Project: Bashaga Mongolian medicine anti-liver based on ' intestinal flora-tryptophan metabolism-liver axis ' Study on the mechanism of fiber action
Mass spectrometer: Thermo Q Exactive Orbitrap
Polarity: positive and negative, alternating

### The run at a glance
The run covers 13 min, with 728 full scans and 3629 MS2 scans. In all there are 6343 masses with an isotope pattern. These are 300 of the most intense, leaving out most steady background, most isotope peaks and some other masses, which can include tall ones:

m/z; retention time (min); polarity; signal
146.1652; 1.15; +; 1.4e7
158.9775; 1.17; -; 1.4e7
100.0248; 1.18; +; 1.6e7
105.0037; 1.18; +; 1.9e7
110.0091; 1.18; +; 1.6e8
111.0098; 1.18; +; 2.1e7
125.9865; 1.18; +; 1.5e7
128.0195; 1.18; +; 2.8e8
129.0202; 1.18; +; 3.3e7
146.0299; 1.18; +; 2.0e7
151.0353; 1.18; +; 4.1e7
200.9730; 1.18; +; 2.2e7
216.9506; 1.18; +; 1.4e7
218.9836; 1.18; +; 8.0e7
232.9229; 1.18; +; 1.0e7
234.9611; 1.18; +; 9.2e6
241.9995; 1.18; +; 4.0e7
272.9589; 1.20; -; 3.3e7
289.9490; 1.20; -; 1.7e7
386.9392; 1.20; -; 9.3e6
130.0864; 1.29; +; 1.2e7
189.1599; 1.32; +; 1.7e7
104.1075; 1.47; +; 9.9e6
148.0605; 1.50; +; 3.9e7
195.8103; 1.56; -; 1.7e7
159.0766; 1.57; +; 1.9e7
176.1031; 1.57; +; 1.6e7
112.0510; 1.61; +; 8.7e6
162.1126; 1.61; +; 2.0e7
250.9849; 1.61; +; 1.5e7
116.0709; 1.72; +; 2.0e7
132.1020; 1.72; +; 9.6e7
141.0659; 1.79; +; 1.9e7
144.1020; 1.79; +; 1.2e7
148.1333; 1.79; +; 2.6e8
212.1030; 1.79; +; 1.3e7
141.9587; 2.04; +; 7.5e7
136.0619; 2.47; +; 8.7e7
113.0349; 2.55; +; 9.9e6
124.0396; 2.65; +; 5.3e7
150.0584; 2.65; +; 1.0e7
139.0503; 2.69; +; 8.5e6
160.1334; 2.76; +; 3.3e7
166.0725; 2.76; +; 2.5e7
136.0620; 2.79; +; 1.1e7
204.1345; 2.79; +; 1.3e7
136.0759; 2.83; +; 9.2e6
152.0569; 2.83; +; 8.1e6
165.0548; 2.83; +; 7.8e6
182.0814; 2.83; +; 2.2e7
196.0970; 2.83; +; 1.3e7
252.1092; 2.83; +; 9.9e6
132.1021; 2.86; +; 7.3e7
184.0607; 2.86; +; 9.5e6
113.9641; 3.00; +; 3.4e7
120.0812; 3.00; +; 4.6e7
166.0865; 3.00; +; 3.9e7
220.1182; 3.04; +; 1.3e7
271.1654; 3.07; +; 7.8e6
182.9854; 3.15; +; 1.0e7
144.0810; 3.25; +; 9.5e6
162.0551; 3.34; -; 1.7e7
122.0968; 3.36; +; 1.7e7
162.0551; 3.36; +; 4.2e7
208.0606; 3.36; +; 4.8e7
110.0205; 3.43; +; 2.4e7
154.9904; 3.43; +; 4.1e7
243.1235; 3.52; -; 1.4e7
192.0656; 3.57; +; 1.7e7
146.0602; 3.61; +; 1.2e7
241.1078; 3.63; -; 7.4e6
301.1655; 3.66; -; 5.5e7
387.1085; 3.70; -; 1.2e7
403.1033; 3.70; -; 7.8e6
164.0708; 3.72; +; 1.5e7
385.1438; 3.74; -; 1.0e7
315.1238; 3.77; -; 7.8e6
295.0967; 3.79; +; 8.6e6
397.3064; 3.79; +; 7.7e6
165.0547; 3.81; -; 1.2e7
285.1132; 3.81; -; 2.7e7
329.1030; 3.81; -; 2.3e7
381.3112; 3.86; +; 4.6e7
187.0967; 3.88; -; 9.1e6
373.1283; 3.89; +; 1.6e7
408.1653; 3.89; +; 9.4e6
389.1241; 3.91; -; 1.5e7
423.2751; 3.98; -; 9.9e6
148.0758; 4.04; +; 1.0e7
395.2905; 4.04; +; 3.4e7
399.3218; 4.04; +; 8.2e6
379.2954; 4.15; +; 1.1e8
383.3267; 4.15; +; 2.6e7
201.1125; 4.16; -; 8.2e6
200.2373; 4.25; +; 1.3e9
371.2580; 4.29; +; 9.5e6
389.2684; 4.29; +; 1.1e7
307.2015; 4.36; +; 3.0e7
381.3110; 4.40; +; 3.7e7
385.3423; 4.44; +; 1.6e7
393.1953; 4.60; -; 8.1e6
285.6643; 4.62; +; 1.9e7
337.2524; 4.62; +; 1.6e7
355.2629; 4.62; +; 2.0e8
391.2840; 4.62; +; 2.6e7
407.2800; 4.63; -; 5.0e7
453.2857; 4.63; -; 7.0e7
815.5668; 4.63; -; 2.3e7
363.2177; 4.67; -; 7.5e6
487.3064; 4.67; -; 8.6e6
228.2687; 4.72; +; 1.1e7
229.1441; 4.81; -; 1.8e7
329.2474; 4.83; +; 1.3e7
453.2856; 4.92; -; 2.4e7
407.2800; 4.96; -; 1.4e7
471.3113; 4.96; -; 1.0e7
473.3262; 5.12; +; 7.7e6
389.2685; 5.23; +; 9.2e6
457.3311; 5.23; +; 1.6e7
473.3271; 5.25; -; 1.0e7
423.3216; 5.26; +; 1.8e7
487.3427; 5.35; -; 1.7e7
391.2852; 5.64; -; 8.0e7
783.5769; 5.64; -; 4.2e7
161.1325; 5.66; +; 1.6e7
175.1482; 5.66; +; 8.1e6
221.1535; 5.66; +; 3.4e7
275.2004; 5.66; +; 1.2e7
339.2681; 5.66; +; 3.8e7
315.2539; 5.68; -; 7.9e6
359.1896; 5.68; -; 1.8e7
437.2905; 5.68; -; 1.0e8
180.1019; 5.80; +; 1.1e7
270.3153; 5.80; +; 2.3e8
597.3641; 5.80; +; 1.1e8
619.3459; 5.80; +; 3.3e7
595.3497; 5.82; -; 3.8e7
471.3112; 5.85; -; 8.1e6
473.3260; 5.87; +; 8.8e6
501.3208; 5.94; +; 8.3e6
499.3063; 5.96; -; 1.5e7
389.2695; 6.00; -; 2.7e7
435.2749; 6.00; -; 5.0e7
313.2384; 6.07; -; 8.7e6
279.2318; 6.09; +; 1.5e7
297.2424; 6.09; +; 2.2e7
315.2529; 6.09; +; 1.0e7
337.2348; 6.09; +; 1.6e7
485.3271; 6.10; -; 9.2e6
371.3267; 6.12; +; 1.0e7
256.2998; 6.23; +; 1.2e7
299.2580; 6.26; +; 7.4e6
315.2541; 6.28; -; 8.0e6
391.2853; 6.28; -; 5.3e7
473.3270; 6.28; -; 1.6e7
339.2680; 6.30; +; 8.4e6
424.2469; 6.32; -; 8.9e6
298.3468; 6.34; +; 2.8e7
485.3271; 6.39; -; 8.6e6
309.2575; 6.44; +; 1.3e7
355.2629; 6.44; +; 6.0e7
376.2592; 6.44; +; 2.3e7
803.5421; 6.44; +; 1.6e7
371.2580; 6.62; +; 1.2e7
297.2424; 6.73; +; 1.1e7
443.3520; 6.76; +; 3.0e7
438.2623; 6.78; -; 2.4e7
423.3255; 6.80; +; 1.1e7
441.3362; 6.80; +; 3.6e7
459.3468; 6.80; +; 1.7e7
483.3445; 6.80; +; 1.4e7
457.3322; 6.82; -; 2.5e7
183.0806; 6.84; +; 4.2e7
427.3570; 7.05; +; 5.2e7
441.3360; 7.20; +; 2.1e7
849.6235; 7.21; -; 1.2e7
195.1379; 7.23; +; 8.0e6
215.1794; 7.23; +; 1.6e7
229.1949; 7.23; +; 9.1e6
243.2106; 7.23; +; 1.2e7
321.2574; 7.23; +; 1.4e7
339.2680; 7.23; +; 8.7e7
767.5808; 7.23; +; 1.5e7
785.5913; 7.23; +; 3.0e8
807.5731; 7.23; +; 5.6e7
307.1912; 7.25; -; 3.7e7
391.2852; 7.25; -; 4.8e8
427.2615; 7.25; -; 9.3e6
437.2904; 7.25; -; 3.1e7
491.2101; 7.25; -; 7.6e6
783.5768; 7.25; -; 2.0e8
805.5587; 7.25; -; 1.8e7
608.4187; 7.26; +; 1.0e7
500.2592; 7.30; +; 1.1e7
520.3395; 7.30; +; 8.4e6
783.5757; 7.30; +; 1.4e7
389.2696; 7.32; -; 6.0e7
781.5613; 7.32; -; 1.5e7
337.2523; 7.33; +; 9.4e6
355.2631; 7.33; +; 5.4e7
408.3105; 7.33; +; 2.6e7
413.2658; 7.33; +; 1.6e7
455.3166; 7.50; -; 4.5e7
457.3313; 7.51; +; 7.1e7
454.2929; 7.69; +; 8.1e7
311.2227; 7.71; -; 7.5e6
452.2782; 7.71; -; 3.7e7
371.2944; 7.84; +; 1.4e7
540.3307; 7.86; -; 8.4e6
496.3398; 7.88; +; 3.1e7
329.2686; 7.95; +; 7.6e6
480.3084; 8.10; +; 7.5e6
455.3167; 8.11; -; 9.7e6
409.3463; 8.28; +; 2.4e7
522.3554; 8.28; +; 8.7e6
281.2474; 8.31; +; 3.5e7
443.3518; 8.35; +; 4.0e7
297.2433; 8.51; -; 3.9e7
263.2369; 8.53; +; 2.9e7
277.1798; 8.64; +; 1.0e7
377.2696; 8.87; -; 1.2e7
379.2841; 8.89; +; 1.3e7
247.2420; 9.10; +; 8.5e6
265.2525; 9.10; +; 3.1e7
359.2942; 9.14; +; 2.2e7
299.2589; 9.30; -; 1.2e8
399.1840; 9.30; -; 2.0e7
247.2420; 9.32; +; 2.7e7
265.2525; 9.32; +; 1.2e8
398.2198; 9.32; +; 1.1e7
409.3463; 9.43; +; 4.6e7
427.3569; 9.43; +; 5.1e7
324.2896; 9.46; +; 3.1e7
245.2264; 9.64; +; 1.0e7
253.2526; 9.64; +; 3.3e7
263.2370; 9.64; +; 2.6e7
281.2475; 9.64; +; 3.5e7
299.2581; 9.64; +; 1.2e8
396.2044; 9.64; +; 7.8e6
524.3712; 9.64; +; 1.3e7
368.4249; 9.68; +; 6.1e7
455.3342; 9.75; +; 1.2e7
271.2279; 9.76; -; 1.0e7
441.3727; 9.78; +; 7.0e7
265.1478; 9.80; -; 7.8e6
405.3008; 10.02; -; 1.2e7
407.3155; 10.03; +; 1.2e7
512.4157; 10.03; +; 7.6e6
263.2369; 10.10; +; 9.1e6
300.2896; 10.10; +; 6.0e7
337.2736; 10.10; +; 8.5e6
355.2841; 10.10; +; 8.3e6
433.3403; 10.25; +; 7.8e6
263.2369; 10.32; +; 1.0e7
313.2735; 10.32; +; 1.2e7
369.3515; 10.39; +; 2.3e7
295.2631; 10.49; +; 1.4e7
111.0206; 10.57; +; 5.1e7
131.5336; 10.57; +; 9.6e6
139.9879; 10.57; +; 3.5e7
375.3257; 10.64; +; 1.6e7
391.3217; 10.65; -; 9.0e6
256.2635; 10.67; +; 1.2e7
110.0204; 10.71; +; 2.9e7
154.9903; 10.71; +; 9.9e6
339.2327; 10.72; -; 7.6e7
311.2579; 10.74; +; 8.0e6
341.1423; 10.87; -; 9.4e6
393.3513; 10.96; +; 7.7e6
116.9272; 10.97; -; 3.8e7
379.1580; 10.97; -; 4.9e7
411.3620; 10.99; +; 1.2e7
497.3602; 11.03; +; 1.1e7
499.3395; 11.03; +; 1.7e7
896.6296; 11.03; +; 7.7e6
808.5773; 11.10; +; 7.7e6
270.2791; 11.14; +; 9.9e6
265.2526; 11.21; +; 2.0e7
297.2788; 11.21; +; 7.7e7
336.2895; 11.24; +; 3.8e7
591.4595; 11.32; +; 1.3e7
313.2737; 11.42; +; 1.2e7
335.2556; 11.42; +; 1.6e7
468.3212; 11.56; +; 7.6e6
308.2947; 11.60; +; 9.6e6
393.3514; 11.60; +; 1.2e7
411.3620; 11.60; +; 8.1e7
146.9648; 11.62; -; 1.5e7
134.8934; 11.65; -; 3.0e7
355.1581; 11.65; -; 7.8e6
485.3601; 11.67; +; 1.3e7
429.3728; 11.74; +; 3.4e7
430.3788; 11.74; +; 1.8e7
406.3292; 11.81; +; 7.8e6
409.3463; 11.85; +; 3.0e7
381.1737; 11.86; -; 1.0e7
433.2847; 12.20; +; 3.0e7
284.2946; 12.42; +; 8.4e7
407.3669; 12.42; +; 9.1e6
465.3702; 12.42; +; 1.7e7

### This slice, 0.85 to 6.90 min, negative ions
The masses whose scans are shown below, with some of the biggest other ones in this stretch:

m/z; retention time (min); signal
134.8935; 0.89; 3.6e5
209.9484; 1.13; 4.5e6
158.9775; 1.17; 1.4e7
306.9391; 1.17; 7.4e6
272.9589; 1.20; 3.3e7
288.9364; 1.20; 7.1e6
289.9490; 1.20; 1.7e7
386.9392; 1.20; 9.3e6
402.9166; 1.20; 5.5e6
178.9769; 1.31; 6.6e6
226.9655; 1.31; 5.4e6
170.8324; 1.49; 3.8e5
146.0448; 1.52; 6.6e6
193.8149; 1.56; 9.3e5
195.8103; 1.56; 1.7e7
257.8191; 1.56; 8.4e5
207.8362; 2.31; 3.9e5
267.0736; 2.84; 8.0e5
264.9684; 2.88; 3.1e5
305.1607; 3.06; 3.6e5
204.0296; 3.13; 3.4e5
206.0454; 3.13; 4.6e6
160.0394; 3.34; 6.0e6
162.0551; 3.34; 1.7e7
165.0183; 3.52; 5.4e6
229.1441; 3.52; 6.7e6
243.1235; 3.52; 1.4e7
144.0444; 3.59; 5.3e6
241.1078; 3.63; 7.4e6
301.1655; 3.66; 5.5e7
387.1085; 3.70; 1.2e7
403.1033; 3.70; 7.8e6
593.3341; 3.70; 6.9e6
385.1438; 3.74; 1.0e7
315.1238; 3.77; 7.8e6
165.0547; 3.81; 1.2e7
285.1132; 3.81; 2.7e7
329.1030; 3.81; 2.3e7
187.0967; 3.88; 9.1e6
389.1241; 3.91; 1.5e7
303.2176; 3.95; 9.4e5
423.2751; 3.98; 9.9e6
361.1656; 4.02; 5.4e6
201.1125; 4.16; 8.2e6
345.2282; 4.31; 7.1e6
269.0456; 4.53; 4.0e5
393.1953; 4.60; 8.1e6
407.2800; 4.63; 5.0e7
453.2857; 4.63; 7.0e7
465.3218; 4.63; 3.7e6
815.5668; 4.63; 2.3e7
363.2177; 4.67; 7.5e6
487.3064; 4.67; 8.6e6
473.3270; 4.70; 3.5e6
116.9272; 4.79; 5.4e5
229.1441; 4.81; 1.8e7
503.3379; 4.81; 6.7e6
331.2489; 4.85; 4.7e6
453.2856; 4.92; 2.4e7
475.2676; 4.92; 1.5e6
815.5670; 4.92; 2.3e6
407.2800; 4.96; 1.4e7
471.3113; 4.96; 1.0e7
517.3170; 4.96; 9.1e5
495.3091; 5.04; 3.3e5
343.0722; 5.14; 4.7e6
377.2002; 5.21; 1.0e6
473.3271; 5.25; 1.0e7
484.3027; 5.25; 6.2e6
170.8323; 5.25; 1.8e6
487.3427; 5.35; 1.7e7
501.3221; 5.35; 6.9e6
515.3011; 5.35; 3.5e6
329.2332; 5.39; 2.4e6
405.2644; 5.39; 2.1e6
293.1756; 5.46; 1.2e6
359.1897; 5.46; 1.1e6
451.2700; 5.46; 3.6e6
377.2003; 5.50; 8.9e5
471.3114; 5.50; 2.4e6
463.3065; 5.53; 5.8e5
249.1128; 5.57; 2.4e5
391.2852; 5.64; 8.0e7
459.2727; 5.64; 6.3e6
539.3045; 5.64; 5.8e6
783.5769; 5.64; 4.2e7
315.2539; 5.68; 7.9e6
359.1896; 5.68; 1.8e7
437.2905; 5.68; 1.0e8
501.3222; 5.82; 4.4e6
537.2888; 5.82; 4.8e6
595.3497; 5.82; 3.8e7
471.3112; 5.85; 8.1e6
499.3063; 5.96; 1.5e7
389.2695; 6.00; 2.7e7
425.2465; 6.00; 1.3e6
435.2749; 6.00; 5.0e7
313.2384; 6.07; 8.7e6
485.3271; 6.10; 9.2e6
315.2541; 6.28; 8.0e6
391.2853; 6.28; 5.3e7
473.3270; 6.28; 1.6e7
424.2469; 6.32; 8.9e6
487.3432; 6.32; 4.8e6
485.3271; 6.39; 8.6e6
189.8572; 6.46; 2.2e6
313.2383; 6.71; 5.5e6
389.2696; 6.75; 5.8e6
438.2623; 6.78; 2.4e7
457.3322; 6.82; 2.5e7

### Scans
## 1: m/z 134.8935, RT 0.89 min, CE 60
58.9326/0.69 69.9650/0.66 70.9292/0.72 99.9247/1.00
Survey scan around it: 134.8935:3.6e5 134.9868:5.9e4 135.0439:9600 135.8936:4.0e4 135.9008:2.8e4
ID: Likely inorganic or metal-containing ion. (p = 0.65)

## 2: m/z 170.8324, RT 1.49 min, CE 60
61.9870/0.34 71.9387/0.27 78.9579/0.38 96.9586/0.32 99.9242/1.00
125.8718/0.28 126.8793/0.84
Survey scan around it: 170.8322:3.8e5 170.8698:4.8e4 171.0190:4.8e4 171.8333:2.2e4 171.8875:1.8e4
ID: Likely inorganic or metal-containing ion. (p = 0.65)

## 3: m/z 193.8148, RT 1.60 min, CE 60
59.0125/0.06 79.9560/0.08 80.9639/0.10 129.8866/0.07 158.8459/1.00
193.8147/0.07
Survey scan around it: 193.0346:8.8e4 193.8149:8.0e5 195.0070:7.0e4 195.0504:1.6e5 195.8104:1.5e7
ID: Likely inorganic or metal-containing ion. (p = 0.65)

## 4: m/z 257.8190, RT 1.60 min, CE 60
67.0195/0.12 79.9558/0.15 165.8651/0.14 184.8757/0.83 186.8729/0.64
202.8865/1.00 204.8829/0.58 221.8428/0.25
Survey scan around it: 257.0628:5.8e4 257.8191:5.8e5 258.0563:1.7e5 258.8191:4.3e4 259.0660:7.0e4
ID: Likely inorganic or metal-containing ion. (p = 0.80)

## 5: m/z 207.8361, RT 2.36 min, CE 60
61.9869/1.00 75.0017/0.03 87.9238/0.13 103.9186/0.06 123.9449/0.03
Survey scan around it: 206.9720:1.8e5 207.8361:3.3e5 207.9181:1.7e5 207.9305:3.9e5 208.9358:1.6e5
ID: Likely inorganic or metal-containing ion. (p = 0.80) The spectrum may be mixed.

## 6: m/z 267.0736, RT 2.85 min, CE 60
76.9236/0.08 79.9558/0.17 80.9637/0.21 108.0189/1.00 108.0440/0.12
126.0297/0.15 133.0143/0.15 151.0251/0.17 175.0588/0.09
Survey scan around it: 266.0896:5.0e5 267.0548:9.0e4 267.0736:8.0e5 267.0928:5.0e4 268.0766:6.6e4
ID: C10H11N4O5-; most likely C10H12N4O5 as [M-H]-. No structure assigned. (p = 0.97).
Candidates for C10H12N4O5 [M-H]-, with the chance of each: 0.07 O=c1[nH]c(=O)c2ncn(C3CC(O)C(CO)O3)c2[nH]1; 0.04 xanthosine, O=c1nc(O)c2c(ncn2C2CC(O)C(CO)O2)[nH]1; 0.03 O=c1[nH]c(=O)n2c3c1ncn3C(CO)OC(CO)C2; 0.86 other
Peak formulas, by exact mass: 133.0143 = C4H5O5-

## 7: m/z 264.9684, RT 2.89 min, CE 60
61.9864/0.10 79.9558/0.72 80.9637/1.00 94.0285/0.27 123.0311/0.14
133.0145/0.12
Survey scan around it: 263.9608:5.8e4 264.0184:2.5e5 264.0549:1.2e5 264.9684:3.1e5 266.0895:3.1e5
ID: Likely inorganic or metal-containing ion. (p = 0.65)

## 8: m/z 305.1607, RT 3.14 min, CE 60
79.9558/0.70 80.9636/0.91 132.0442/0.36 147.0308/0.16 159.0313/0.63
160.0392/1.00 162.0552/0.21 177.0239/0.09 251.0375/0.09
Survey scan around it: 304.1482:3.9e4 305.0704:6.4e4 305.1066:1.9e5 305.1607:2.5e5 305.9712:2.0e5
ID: Ion formula C14H25O7-; adduct and structure open. Another ion of the same compound would help confirm this. (p = 0.93).
Peak formulas, by exact mass: 159.0313 = C6H7O5-; 147.0308 = C5H7O5-

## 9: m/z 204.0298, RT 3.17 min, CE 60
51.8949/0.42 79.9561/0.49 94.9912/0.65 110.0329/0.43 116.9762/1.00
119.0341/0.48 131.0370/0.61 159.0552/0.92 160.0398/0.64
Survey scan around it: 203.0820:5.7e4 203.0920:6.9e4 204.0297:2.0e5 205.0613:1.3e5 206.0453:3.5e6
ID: Tentative composition C10H6NO4-. A better scan would help confirm this. Some main peaks are unassigned, so the spectrum may be mixed.

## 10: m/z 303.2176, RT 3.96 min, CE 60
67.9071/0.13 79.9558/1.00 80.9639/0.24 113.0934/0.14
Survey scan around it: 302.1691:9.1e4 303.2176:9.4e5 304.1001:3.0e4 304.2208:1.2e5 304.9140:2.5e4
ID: Tentative composition C16H31O5-. Some main peaks are unassigned, so the spectrum may be mixed.

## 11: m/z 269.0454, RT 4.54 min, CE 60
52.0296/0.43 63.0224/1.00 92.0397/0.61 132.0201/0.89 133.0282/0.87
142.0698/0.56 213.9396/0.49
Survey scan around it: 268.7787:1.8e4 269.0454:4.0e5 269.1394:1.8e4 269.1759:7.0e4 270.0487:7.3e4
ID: Tentative composition C15H9O5-. Some main peaks are unassigned, so the spectrum may be mixed.

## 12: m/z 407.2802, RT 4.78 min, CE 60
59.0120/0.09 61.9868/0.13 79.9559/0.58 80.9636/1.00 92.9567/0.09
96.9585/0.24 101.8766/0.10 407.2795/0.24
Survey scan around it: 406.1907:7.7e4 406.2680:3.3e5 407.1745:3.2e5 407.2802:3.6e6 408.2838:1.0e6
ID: Tentative composition C24H39O5-. A better scan would help confirm this. Some main peaks are unassigned, so the spectrum may be mixed.

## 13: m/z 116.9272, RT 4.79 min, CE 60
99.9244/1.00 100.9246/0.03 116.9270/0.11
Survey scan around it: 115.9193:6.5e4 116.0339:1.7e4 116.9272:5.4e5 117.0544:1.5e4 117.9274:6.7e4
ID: Likely inorganic or metal-containing ion. A better scan would help confirm this. (p = 0.78)

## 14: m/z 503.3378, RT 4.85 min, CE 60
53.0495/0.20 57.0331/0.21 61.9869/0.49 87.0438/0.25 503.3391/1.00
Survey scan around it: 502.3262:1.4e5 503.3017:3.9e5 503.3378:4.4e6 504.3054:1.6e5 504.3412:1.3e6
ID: Tentative composition C30H47O6-. A better scan would help confirm this.

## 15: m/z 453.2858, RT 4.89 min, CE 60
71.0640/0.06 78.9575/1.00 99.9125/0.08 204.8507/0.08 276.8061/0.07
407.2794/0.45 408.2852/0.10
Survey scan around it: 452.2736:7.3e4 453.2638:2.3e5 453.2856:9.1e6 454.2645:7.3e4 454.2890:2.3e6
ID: Tentative composition C25H41O7-. Some main peaks are unassigned, so the spectrum may be mixed.

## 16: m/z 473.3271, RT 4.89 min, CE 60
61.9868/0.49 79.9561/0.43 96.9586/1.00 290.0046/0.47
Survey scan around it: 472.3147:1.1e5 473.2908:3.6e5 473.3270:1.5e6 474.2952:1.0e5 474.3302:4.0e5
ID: Tentative composition C29H45O5-. Some main peaks are unassigned, so the spectrum may be mixed.

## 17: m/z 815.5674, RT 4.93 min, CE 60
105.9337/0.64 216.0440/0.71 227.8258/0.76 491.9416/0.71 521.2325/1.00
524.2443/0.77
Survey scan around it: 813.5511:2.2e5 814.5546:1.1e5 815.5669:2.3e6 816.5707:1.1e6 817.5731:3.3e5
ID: Tentative composition C48H79O10-. Another ion of the same compound would help confirm this. Some main peaks are unassigned, so the spectrum may be mixed.

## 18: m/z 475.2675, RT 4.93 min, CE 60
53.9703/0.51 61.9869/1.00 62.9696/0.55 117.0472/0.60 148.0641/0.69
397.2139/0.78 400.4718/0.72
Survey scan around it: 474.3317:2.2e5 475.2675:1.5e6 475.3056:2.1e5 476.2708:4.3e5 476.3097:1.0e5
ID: Appears at about the same time as scan 15, and the two masses fit one molecule, C24H40O5, as [M+HCOO]- there and [M-H+HCOONa]- here. The ion is then C25H40NaO7-.

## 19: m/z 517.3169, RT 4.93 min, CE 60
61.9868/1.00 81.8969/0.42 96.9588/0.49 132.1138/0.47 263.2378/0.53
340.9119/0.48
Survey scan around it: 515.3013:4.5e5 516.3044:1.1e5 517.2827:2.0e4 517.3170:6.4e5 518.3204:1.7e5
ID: Tentative composition C30H45O7-. A better scan would help confirm this. Some main peaks are unassigned, so the spectrum may be mixed.

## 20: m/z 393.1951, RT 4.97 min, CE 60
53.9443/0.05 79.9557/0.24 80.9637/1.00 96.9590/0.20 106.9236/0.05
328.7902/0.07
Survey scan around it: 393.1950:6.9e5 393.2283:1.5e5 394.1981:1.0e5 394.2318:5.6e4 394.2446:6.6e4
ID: Tentative composition C18H33O7S-. Another ion of the same compound would help confirm this. Some main peaks are unassigned, so the spectrum may be mixed.

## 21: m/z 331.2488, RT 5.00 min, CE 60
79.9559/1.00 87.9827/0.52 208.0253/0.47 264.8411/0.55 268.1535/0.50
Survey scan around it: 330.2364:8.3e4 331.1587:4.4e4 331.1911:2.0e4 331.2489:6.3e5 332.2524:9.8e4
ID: Tentative composition C18H35O5-. Some main peaks are unassigned, so the spectrum may be mixed.

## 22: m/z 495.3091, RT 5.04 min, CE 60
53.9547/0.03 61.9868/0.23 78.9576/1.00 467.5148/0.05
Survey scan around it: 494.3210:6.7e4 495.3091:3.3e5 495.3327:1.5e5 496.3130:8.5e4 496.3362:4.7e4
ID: Tentative composition C24H48O8P-.

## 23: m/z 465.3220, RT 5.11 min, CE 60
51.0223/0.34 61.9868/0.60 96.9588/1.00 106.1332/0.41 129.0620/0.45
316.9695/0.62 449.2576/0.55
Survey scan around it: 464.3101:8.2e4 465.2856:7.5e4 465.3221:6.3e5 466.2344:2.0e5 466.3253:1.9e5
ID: Tentative composition C27H45O6-. A better scan would help confirm this. Some main peaks are unassigned, so the spectrum may be mixed.

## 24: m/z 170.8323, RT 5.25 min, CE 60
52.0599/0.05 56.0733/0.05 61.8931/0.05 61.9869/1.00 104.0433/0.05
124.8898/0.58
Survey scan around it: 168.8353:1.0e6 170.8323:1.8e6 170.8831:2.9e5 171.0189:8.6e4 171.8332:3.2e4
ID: Likely inorganic or metal-containing ion. (p = 0.65)

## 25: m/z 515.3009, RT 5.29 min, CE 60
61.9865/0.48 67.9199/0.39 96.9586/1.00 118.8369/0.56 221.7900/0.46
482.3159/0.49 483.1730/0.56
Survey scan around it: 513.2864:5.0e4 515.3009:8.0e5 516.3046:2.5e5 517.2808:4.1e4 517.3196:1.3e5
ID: Tentative composition C30H43O7-. A better scan would help confirm this. Some main peaks are unassigned, so the spectrum may be mixed.

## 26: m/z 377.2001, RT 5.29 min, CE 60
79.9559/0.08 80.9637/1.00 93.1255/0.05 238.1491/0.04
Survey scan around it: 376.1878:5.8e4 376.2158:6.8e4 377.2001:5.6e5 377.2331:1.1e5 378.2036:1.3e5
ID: Tentative composition C18H33O6S-. A better scan would help confirm this.

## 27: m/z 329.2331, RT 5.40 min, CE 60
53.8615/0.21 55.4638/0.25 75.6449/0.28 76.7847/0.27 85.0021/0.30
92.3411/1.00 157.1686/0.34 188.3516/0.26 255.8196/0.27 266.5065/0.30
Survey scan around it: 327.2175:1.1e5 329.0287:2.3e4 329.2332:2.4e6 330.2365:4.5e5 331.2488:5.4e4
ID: Tentative composition C18H33O5-. Some main peaks are unassigned, so the spectrum may be mixed.

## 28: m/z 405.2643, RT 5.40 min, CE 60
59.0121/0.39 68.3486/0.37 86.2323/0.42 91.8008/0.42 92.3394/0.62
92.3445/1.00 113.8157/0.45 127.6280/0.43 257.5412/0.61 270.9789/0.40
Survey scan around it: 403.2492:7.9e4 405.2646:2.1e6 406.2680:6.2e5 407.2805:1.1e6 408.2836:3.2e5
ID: Tentative composition C24H37O5-. A better scan would help confirm this. Some main peaks are unassigned, so the spectrum may be mixed.

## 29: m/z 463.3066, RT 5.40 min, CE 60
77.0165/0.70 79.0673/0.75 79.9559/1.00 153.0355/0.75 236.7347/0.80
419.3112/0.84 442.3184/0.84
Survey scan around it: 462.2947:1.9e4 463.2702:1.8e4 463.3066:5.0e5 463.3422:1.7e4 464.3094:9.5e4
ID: Tentative composition C27H43O6-. A better scan would help confirm this. Some main peaks are unassigned, so the spectrum may be mixed.

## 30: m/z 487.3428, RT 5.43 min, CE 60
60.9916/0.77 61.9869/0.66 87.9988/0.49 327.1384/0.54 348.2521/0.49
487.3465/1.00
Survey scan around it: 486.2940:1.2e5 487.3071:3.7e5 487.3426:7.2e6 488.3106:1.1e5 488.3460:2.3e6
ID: Tentative composition C30H47O5-. A better scan would help confirm this. Some main peaks are unassigned, so the spectrum may be mixed.

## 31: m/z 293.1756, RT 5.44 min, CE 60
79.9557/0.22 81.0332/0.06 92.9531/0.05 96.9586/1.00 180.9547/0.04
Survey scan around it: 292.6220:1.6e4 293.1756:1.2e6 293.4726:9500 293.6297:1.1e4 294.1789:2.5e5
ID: Ion formula C17H25O4-; adduct and structure open. A better scan would help confirm this. Some main peaks are unassigned, so the spectrum may be mixed.

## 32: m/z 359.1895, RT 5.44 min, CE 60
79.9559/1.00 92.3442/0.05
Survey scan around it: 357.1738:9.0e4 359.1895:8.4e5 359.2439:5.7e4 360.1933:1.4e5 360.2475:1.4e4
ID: Tentative composition C18H31O5S-. Another ion of the same compound would help confirm this.

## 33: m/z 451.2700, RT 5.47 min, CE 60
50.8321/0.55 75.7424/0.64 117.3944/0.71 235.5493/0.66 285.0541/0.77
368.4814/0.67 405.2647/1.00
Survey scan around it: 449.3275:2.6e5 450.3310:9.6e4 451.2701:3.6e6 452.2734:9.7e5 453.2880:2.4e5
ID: Ion formula C25H39O7-; adduct and structure open. A better scan would help confirm this. Some main peaks are unassigned, so the spectrum may be mixed.

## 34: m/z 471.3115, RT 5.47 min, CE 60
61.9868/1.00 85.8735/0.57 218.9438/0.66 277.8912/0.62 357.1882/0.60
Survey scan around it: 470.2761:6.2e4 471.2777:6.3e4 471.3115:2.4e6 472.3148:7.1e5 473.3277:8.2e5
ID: Tentative composition C29H43O5-. Some main peaks are unassigned, so the spectrum may be mixed.

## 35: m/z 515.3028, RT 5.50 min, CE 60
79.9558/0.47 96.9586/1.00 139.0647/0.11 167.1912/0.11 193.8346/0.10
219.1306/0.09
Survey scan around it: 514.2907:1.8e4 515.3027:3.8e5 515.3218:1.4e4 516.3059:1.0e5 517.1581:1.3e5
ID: Tentative composition C30H43O7-. A better scan would help confirm this. Some main peaks are unassigned, so the spectrum may be mixed.

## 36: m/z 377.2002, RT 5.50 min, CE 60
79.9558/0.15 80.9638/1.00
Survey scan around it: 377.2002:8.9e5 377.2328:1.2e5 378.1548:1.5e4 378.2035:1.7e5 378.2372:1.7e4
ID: Tentative composition C18H33O6S-. A better scan would help confirm this.

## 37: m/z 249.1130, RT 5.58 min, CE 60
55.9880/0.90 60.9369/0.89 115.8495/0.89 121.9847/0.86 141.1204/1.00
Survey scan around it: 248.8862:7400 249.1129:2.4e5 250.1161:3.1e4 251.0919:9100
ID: Tentative composition C14H17O4-. Some main peaks are unassigned, so the spectrum may be mixed.

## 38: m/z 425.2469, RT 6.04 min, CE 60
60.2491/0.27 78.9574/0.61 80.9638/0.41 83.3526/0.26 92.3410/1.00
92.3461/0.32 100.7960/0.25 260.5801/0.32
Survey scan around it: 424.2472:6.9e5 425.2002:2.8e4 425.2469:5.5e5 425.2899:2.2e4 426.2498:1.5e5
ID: Tentative composition C24H38ClO4-. Another ion of the same compound would help confirm this. Some main peaks are unassigned, so the spectrum may be mixed.

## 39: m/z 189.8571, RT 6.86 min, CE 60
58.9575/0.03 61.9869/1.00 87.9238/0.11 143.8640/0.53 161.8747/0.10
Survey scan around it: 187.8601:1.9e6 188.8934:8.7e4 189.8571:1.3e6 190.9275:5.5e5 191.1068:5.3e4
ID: Likely inorganic or metal-containing ion. (p = 0.80)

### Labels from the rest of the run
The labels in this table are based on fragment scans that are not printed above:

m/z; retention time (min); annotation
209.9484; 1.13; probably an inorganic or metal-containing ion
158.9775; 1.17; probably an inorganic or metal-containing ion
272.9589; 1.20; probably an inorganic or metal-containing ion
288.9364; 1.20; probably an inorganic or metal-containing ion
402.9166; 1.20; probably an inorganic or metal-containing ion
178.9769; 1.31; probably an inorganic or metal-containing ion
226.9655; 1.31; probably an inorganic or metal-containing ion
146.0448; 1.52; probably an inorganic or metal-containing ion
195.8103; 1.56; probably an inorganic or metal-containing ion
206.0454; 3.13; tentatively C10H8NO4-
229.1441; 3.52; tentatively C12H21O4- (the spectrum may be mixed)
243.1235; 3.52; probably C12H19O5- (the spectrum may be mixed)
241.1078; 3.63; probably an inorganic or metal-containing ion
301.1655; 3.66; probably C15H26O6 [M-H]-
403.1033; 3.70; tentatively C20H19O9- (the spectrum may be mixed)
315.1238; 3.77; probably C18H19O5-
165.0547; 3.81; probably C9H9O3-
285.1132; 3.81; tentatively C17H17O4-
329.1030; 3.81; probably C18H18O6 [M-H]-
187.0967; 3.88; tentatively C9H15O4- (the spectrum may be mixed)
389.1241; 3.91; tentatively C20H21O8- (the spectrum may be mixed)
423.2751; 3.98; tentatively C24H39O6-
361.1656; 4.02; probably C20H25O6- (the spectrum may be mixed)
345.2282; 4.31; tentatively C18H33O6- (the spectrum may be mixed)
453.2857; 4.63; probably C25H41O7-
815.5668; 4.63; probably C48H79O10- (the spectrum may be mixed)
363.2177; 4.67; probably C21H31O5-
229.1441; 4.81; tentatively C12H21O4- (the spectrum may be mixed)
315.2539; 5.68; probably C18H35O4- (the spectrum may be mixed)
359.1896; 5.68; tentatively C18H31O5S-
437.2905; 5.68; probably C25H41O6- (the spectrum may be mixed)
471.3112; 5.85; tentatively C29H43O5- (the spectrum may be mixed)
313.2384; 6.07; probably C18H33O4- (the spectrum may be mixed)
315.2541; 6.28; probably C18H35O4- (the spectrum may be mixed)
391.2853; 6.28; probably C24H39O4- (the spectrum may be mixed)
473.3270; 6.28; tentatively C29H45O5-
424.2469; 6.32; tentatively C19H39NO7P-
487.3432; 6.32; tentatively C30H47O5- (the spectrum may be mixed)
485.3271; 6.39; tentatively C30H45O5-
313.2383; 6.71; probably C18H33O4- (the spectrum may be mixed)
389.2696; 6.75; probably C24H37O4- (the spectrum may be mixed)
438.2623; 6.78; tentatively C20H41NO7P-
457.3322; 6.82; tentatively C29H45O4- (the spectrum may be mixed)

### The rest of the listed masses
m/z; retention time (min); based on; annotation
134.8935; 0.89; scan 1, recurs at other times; probably an inorganic or metal-containing ion (perhaps background, or a peak's tail)
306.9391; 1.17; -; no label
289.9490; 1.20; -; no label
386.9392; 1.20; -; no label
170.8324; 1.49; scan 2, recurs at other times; probably an inorganic or metal-containing ion (perhaps background, or a peak's tail)
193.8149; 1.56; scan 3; probably an inorganic or metal-containing ion
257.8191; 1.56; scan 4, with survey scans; probably an isotope peak of 255.8220
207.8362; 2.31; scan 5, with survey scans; probably an isotope peak of 205.8391
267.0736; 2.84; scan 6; probably C10H12N4O5 [M-H]-
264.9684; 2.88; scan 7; probably an inorganic or metal-containing ion
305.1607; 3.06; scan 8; probably C14H25O7-
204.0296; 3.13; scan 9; tentatively C10H6NO4- (the spectrum may be mixed)
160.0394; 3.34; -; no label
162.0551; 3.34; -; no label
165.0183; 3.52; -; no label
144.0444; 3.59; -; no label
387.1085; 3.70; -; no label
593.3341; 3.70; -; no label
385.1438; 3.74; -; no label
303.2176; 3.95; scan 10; tentatively C16H31O5- (the spectrum may be mixed)
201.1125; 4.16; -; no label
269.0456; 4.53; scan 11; tentatively C15H9O5- (the spectrum may be mixed)
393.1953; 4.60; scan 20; tentatively C18H33O7S- (the spectrum may be mixed)
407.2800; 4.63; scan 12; tentatively C24H39O5- (the spectrum may be mixed)
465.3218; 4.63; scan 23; tentatively C27H45O6- (the spectrum may be mixed)
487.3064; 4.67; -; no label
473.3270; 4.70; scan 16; tentatively C29H45O5- (the spectrum may be mixed)
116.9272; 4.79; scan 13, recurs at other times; probably an inorganic or metal-containing ion (perhaps background, or a peak's tail)
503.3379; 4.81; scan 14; tentatively C30H47O6-
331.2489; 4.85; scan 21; tentatively C18H35O5- (the spectrum may be mixed)
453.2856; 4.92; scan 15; tentatively C25H41O7- (the spectrum may be mixed), which with 407.2800 and 475.2676 fits [M+HCOO]- of C24H40O5
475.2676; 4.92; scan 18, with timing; probably [M-H+HCOONa]- of the molecule that gives 453.2856 (tentatively C24H40O5)
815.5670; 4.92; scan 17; tentatively C48H79O10- (the spectrum may be mixed)
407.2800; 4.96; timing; probably [M-H]- of the molecule that gives 453.2856 (tentatively C24H40O5)
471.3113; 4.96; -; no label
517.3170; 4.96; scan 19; tentatively C30H45O7- (the spectrum may be mixed)
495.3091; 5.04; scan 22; tentatively C24H48O8P-
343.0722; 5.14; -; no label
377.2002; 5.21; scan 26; tentatively C18H33O6S-
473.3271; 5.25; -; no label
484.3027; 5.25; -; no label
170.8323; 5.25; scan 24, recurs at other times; probably an inorganic or metal-containing ion (perhaps background, or a peak's tail)
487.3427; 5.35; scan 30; tentatively C30H47O5- (the spectrum may be mixed)
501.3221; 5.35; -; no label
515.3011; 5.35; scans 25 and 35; tentatively C30H43O7- (the spectrum may be mixed)
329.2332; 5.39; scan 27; tentatively C18H33O5- (the spectrum may be mixed)
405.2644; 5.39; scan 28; tentatively C24H37O5- (the spectrum may be mixed)
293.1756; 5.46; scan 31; probably C17H25O4- (the spectrum may be mixed)
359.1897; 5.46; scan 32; tentatively C18H31O5S-
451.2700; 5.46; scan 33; probably C25H39O7- (the spectrum may be mixed)
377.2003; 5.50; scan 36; tentatively C18H33O6S-
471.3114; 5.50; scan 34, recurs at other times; tentatively C29H43O5- (the spectrum may be mixed) (perhaps background, or a peak's tail)
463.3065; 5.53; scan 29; tentatively C27H43O6- (the spectrum may be mixed)
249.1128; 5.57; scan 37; tentatively C14H17O4- (the spectrum may be mixed)
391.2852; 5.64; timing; probably [M-H]- of the molecule that gives 437.2905 (C24H40O4)
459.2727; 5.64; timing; probably [M-H+HCOONa]- of the molecule that gives 437.2905 (C24H40O4)
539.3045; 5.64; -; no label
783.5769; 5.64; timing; probably [2M-H]- of the molecule that gives 437.2905 (C24H40O4)
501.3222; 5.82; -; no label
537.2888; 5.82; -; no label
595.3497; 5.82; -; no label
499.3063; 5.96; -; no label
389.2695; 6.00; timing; probably [M-H]- of the molecule that gives 425.2465 (tentatively C24H38O4)
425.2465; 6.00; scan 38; tentatively C24H38ClO4- (the spectrum may be mixed), which with 389.2695 and 435.2749 fits [M+Cl]- of C24H38O4
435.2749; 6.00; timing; probably [M+HCOO]- of the molecule that gives 425.2465 (tentatively C24H38O4)
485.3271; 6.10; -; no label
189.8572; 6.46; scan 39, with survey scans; probably an isotope peak of 187.8601

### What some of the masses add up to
- At 4.92 min, 3 masses probably come from one molecule, C24H40O5: 453.2856 [M+HCOO]-, 407.2800 [M-H]- and 475.2676 [M-H+HCOONa]-.
- At 5.68 min, 4 masses probably come from one molecule, C24H40O4: 437.2905 [M+HCOO]-, 391.2852 [M-H]-, 459.2727 [M-H+HCOONa]- and 783.5769 [2M-H]-.
- At 6.00 min, 3 masses probably come from one molecule, C24H38O4: 425.2465 [M+Cl]-, 389.2695 [M-H]- and 435.2749 [M+HCOO]-.